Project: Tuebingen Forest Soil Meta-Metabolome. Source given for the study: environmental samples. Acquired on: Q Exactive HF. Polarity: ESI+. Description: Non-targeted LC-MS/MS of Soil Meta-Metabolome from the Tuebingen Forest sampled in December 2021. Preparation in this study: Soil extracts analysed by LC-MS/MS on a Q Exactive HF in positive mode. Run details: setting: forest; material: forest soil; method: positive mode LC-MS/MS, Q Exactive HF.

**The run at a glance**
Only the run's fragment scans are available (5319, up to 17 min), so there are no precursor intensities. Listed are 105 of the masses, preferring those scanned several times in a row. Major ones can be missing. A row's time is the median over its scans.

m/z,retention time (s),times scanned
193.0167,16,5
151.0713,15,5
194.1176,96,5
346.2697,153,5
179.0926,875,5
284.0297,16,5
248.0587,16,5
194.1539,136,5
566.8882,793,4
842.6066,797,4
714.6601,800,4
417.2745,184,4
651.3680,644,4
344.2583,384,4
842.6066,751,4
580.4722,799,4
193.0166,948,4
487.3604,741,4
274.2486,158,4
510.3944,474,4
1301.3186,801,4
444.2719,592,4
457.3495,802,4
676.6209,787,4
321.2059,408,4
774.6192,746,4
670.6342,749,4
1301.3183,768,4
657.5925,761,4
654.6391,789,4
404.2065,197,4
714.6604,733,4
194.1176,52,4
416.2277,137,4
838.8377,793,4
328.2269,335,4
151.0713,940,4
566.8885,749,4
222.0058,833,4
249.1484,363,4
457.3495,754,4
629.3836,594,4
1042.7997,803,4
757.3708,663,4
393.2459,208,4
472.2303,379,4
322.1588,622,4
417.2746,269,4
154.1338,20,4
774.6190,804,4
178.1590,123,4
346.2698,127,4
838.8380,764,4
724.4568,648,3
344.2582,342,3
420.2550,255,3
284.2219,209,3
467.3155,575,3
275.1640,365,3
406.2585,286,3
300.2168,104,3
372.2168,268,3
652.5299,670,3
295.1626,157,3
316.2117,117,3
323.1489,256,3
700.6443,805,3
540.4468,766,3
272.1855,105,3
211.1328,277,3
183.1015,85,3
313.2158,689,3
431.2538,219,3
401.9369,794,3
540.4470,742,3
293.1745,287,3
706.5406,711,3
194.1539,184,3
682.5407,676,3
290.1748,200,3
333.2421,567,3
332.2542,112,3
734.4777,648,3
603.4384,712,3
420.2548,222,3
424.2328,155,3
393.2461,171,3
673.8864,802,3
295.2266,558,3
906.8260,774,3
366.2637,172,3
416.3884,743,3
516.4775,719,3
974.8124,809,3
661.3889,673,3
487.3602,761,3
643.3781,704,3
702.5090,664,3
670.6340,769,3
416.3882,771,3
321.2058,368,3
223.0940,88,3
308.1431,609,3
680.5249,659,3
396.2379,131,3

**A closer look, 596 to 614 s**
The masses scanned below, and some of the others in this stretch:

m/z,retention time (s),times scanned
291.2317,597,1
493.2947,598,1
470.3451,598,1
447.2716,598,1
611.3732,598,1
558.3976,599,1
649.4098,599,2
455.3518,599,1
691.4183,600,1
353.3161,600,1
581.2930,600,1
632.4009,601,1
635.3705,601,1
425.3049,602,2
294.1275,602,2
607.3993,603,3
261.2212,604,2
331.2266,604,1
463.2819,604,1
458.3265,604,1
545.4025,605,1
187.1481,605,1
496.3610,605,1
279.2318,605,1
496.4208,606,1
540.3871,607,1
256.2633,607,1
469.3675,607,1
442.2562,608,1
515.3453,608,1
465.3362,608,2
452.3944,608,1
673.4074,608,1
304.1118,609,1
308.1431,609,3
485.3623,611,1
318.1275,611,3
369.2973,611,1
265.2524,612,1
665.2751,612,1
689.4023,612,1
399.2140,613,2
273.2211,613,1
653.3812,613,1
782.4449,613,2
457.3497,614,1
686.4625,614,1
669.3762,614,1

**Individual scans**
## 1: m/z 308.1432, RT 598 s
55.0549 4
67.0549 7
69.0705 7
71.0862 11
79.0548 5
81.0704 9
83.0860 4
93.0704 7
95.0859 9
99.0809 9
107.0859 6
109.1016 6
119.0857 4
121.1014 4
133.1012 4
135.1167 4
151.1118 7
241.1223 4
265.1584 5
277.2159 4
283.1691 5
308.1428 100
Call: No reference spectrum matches. No formula scored well. Fragments with one fitting formula: 151.1118 C10H15O+, 119.0857 C9H11+, 109.1016 C8H13+, 107.0859 C8H11+, 99.0809 C6H11O+, 95.0859 C7H11+, 93.0704 C7H9+, 83.0860 C6H11+, 81.0704 C6H9+, 79.0548 C6H7+.

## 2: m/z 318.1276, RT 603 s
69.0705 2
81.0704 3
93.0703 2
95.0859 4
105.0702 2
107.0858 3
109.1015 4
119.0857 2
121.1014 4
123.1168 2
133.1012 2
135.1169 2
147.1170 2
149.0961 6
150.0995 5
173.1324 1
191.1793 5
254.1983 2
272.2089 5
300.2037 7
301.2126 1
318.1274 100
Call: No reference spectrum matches. No formula scored well. Fragments with one fitting formula: 119.0857 C9H11+, 109.1015 C8H13+, 107.0858 C8H11+, 105.0702 C8H9+, 95.0859 C7H11+, 93.0703 C7H9+, 81.0704 C6H9+.

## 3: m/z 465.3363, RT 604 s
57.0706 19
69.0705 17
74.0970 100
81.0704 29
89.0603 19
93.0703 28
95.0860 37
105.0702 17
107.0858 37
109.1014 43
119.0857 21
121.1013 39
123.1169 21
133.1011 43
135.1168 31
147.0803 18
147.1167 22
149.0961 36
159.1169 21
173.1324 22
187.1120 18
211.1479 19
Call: Ion formula probably C31H45O3+. This ion alone may not settle the call.
Assigned peaks: 211.1479 C16H19+ | 187.1120 C13H15O+ | 147.0803 C10H11O+ | 119.0857 C9H11+ | 109.1014 C8H13+ | 107.0858 C8H11+ | 105.0702 C8H9+ | 95.0860 C7H11+ | 93.0703 C7H9+ | 81.0704 C6H9+ | 69.0705 C5H9+ | 57.0706 C4H9+

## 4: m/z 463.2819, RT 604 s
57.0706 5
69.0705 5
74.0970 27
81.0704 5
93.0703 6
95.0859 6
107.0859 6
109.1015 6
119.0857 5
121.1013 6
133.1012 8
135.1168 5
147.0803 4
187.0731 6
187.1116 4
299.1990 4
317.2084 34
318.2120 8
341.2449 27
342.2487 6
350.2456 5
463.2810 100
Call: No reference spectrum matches. No formula scored well. Fragments with one fitting formula: 147.0803 C10H11O+, 119.0857 C9H11+, 109.1015 C8H13+, 107.0859 C8H11+, 95.0859 C7H11+, 93.0703 C7H9+, 81.0704 C6H9+, 74.0970 C4H12N+.

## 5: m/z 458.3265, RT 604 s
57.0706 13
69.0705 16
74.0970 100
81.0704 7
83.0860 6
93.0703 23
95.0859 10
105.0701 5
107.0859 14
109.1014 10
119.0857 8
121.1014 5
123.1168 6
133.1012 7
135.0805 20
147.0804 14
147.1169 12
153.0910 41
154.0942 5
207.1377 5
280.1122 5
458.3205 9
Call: Ion formula probably C28H44NO4+.
Assigned peaks: 207.1377 C13H19O2+ | 153.0910 C9H13O2+ | 147.0804 C10H11O+ | 135.0805 C9H11O+ | 119.0857 C9H11+ | 109.1014 C8H13+ | 107.0859 C8H11+ | 105.0701 C8H9+ | 95.0859 C7H11+ | 93.0703 C7H9+ | 83.0860 C6H11+ | 81.0704 C6H9+ | 74.0970 C4H12N+ | 69.0705 C5H9+ | 57.0706 C4H9+

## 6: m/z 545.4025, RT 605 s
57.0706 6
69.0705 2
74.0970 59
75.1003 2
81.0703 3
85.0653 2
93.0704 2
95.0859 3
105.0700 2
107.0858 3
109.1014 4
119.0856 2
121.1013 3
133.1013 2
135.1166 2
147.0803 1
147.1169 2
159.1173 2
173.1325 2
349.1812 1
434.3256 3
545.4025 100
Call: Ion formula probably C33H54NO5+. What was isolated is the M+1 isotope of that ion.

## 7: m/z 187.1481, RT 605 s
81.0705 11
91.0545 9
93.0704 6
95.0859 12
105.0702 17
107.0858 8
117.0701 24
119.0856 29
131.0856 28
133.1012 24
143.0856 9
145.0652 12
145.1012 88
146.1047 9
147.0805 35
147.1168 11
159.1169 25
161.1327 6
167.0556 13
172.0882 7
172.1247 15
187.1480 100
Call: The ion is C14H19+.
Assigned peaks: 187.1480 C14H19+ precursor | 172.1247 C13H16+• | 161.1327 C12H17+ (C2H2 lost) | 143.0856 C11H11+ (C3H8 lost) | 119.0856 C9H11+ (C5H8 lost) | 117.0701 C9H9+ (C5H10 lost) | 107.0858 C8H11+ (C6H8 lost) | 105.0702 C8H9+ (C6H10 lost) | 95.0859 C7H11+ (C7H8 lost) | 93.0704 C7H9+ (C7H10 lost) | 91.0545 C7H7+ (C7H12 lost) | 81.0705 C6H9+

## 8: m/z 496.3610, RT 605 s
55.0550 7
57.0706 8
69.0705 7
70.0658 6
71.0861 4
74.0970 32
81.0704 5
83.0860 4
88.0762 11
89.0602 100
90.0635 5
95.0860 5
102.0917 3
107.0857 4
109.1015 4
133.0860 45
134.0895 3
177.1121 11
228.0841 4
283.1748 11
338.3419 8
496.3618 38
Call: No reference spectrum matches. No formula scored well. Fragments with one fitting formula: 89.0602 C4H9O2+, 88.0762 C4H10NO+. Commonly read as 89.0602 (polyethylene glycol unit), though other structures fit.

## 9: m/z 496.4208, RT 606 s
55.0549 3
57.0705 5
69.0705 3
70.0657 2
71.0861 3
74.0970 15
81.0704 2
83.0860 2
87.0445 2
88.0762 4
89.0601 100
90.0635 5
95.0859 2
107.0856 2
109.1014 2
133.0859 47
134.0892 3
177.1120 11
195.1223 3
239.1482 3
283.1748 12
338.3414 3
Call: C26H58NO7+; most likely C26H54O7 as [M+NH4]+. No structure assigned. Class: Organooxygen compounds.
Assigned peaks: 283.1748 C12H27O7+ | 57.0705 C4H9+

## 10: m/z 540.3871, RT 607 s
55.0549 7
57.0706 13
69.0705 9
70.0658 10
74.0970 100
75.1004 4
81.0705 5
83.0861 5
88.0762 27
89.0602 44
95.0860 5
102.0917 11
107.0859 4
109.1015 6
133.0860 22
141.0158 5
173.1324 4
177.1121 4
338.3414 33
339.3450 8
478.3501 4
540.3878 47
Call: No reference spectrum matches. Tentative formulas, best first: C28H55NNaO7+ 0.23. Fragments with one fitting formula: 109.1015 C8H13+, 102.0917 C5H12NO+, 95.0860 C7H11+, 89.0602 C4H9O2+, 88.0762 C4H10NO+, 83.0861 C6H11+, 74.0970 C4H12N+. Commonly read as 89.0602 (polyethylene glycol unit), though other structures fit.

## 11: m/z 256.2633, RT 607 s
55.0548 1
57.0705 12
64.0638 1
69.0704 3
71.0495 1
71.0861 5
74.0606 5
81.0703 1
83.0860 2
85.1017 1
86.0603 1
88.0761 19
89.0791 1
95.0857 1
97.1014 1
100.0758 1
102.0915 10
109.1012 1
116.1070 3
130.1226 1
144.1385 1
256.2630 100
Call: [M+H]+, C16H33NO, CCCCCCCCCCCCCCCC(N)=O, Palmitamide [level 2] Shorthand FA 16:0 amide. Chain isomers are possible. Belongs to Fatty Acyls.
Assigned peaks: 256.2630 C16H34NO+ precursor | 144.1385 C8H18NO+ | 130.1226 C7H16NO+ | 116.1070 C6H14NO+ | 109.1012 C8H13+ | 102.0915 C5H12NO+ | 100.0758 C5H10NO+ | 97.1014 C7H13+ | 95.0857 C7H11+ | 88.0761 C4H10NO+ | 86.0603 C4H8NO+ | 85.1017 C6H13+ | 83.0860 C6H11+ | 81.0703 C6H9+ | 74.0606 C3H8NO+ | 71.0861 C5H11+ | 71.0495 C4H7O+ | 69.0704 C5H9+ | 57.0705 C4H9+ | 55.0548 C4H7+

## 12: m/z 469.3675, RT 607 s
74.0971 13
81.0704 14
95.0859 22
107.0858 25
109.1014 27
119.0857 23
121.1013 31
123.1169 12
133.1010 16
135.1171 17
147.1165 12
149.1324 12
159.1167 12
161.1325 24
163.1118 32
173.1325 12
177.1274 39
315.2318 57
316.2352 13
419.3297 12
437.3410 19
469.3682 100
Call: The ion is C31H49O3+. Class: Prenol lipids.
Assigned peaks: 469.3682 C31H49O3+ precursor | 437.3410 C30H45O2+ (CH4O lost) | 315.2318 C21H31O2+ | 177.1274 C12H17O+ | 163.1118 C11H15O+ | 161.1325 C12H17+ | 149.1324 C11H17+ | 119.0857 C9H11+ | 109.1014 C8H13+ | 107.0858 C8H11+ | 95.0859 C7H11+ | 81.0704 C6H9+

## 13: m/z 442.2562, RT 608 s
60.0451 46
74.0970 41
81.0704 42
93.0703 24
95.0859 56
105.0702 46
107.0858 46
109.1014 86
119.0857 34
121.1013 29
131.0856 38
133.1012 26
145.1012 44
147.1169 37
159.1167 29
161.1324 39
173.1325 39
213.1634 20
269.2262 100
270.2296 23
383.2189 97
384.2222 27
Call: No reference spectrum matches. No formula scored well. Fragments with one fitting formula: 161.1324 C12H17+, 119.0857 C9H11+, 109.1014 C8H13+, 107.0858 C8H11+, 105.0702 C8H9+, 95.0859 C7H11+, 93.0703 C7H9+, 81.0704 C6H9+, 74.0970 C4H12N+.

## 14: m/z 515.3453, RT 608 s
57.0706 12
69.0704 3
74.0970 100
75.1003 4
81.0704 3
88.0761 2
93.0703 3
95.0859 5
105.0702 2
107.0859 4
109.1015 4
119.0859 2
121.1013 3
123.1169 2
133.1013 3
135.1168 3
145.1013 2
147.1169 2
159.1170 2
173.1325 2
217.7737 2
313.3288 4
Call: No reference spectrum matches. Tentative formulas, best first: C28H48N2NaO5+ 0.08. Fragments with one fitting formula: 74.0970 C4H12N+.

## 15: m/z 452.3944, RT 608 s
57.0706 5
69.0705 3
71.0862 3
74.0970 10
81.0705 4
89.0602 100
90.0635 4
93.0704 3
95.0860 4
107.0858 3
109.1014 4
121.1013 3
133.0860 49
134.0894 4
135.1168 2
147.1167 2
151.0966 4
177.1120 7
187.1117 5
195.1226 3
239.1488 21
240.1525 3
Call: Tentatively CCCCCCCCCCCCCCOCCOCCOCCOCCOCCO or a related isomer (C24H50O6, [M+NH4]+). Class: Organooxygen compounds.
Assigned peaks: 239.1488 C10H23O6+ | 151.0966 C6H15O4+ | 57.0706 C4H9+

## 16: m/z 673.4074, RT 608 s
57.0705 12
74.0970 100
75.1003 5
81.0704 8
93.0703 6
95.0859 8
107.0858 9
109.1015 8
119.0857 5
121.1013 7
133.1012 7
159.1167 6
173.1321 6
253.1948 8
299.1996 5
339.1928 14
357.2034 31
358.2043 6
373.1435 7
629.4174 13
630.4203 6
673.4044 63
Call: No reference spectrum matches. No formula scored well. Fragments with one fitting formula: 119.0857 C9H11+, 109.1015 C8H13+, 107.0858 C8H11+, 95.0859 C7H11+, 93.0703 C7H9+, 81.0704 C6H9+, 74.0970 C4H12N+.

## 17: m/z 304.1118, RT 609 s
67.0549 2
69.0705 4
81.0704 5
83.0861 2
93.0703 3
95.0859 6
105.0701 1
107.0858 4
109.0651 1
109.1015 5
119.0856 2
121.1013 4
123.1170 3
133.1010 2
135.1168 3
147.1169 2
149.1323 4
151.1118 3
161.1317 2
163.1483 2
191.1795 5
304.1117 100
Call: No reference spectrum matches. Tentative formulas, best first: C15H18N3O2S+ 0.11. Fragments with one fitting formula: 151.1118 C10H15O+, 149.1323 C11H17+, 119.0856 C9H11+, 109.1015 C8H13+, 109.0651 C7H9O+, 107.0858 C8H11+, 105.0701 C8H9+, 95.0859 C7H11+, 93.0703 C7H9+, 83.0861 C6H11+, 81.0704 C6H9+.

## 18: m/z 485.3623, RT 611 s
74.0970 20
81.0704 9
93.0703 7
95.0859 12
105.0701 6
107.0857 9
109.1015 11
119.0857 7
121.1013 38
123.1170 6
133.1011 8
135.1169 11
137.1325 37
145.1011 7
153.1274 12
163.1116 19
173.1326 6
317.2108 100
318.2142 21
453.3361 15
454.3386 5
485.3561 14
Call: The ion is C31H49O4+.
Assigned peaks: 453.3361 C30H45O3+ (CH4O lost) | 317.2108 C20H29O3+ | 163.1116 C11H15O+ | 153.1274 C10H17O+ | 137.1325 C10H17+ | 119.0857 C9H11+ | 109.1015 C8H13+ | 107.0857 C8H11+ | 105.0701 C8H9+ | 95.0859 C7H11+ | 93.0703 C7H9+ | 81.0704 C6H9+

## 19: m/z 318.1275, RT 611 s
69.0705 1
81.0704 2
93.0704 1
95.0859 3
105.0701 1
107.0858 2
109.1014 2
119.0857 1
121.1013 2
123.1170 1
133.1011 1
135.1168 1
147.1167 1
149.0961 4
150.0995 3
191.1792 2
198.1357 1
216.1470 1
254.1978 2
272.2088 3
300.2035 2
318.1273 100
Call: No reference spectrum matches. No formula scored well. Fragments with one fitting formula: 119.0857 C9H11+, 109.1014 C8H13+, 107.0858 C8H11+, 105.0701 C8H9+, 95.0859 C7H11+, 93.0704 C7H9+, 81.0704 C6H9+.

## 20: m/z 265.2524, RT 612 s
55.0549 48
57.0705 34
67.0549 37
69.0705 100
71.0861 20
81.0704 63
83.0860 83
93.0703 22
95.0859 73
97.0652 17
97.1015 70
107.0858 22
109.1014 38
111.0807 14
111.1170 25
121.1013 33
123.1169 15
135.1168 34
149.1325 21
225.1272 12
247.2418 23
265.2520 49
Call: C18H33O+; most likely C18H34O2 as [M+H-H2O]+. No structure assigned. Class: Fatty Acyls.
Assigned peaks: 265.2520 C18H33O+ precursor | 247.2418 C18H31+ (H2O lost) | 149.1325 C11H17+ | 111.1170 C8H15+ | 111.0807 C7H11O+ | 109.1014 C8H13+ | 107.0858 C8H11+ | 97.1015 C7H13+ | 97.0652 C6H9O+ | 95.0859 C7H11+ | 93.0703 C7H9+ | 83.0860 C6H11+ | 81.0704 C6H9+ | 71.0861 C5H11+ | 69.0705 C5H9+ | 67.0549 C5H7+ | 57.0705 C4H9+ | 55.0549 C4H7+

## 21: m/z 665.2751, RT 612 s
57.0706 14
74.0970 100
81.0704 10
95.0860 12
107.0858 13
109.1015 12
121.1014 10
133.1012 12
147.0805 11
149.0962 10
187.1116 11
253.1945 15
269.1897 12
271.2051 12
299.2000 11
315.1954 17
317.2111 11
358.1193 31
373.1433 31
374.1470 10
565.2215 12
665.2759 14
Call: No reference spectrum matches. No formula scored well. Fragments with one fitting formula: 109.1015 C8H13+, 107.0858 C8H11+, 95.0860 C7H11+, 81.0704 C6H9+, 74.0970 C4H12N+.

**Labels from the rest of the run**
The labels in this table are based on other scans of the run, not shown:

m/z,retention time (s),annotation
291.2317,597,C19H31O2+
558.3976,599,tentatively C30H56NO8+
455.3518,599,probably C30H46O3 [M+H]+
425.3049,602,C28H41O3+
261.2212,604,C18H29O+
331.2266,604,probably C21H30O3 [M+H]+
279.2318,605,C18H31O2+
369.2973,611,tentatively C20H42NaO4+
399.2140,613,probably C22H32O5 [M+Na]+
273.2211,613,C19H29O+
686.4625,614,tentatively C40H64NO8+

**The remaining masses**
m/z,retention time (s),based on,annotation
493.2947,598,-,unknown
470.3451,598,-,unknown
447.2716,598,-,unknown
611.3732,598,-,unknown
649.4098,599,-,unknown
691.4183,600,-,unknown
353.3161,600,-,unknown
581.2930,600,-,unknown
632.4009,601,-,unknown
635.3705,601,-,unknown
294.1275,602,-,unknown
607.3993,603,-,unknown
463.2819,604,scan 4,unknown
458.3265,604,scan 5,tentatively C28H44NO4+
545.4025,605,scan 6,perhaps an isotope peak of C33H54NO5+
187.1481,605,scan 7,C14H19+
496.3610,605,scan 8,unknown
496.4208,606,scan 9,probably C26H54O7 [M+NH4]+
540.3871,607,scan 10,unknown
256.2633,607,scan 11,"putatively Palmitamide or an isomer, C16H33NO [M+H]+, usually a lab contaminant"
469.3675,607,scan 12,C31H49O3+
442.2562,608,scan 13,unknown
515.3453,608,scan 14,unknown
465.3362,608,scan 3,tentatively C31H45O3+
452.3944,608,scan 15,"tentatively CCCCCCCCCCCCCCOCCOCCOCCOCCOCCO or an isomer, C24H50O6 [M+NH4]+, usually a lab contaminant"
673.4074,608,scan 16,unknown
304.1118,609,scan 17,unknown
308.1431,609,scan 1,unknown
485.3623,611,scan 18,C31H49O4+
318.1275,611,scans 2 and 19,unknown
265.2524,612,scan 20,probably C18H34O2 [M+H-H2O]+
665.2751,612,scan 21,unknown
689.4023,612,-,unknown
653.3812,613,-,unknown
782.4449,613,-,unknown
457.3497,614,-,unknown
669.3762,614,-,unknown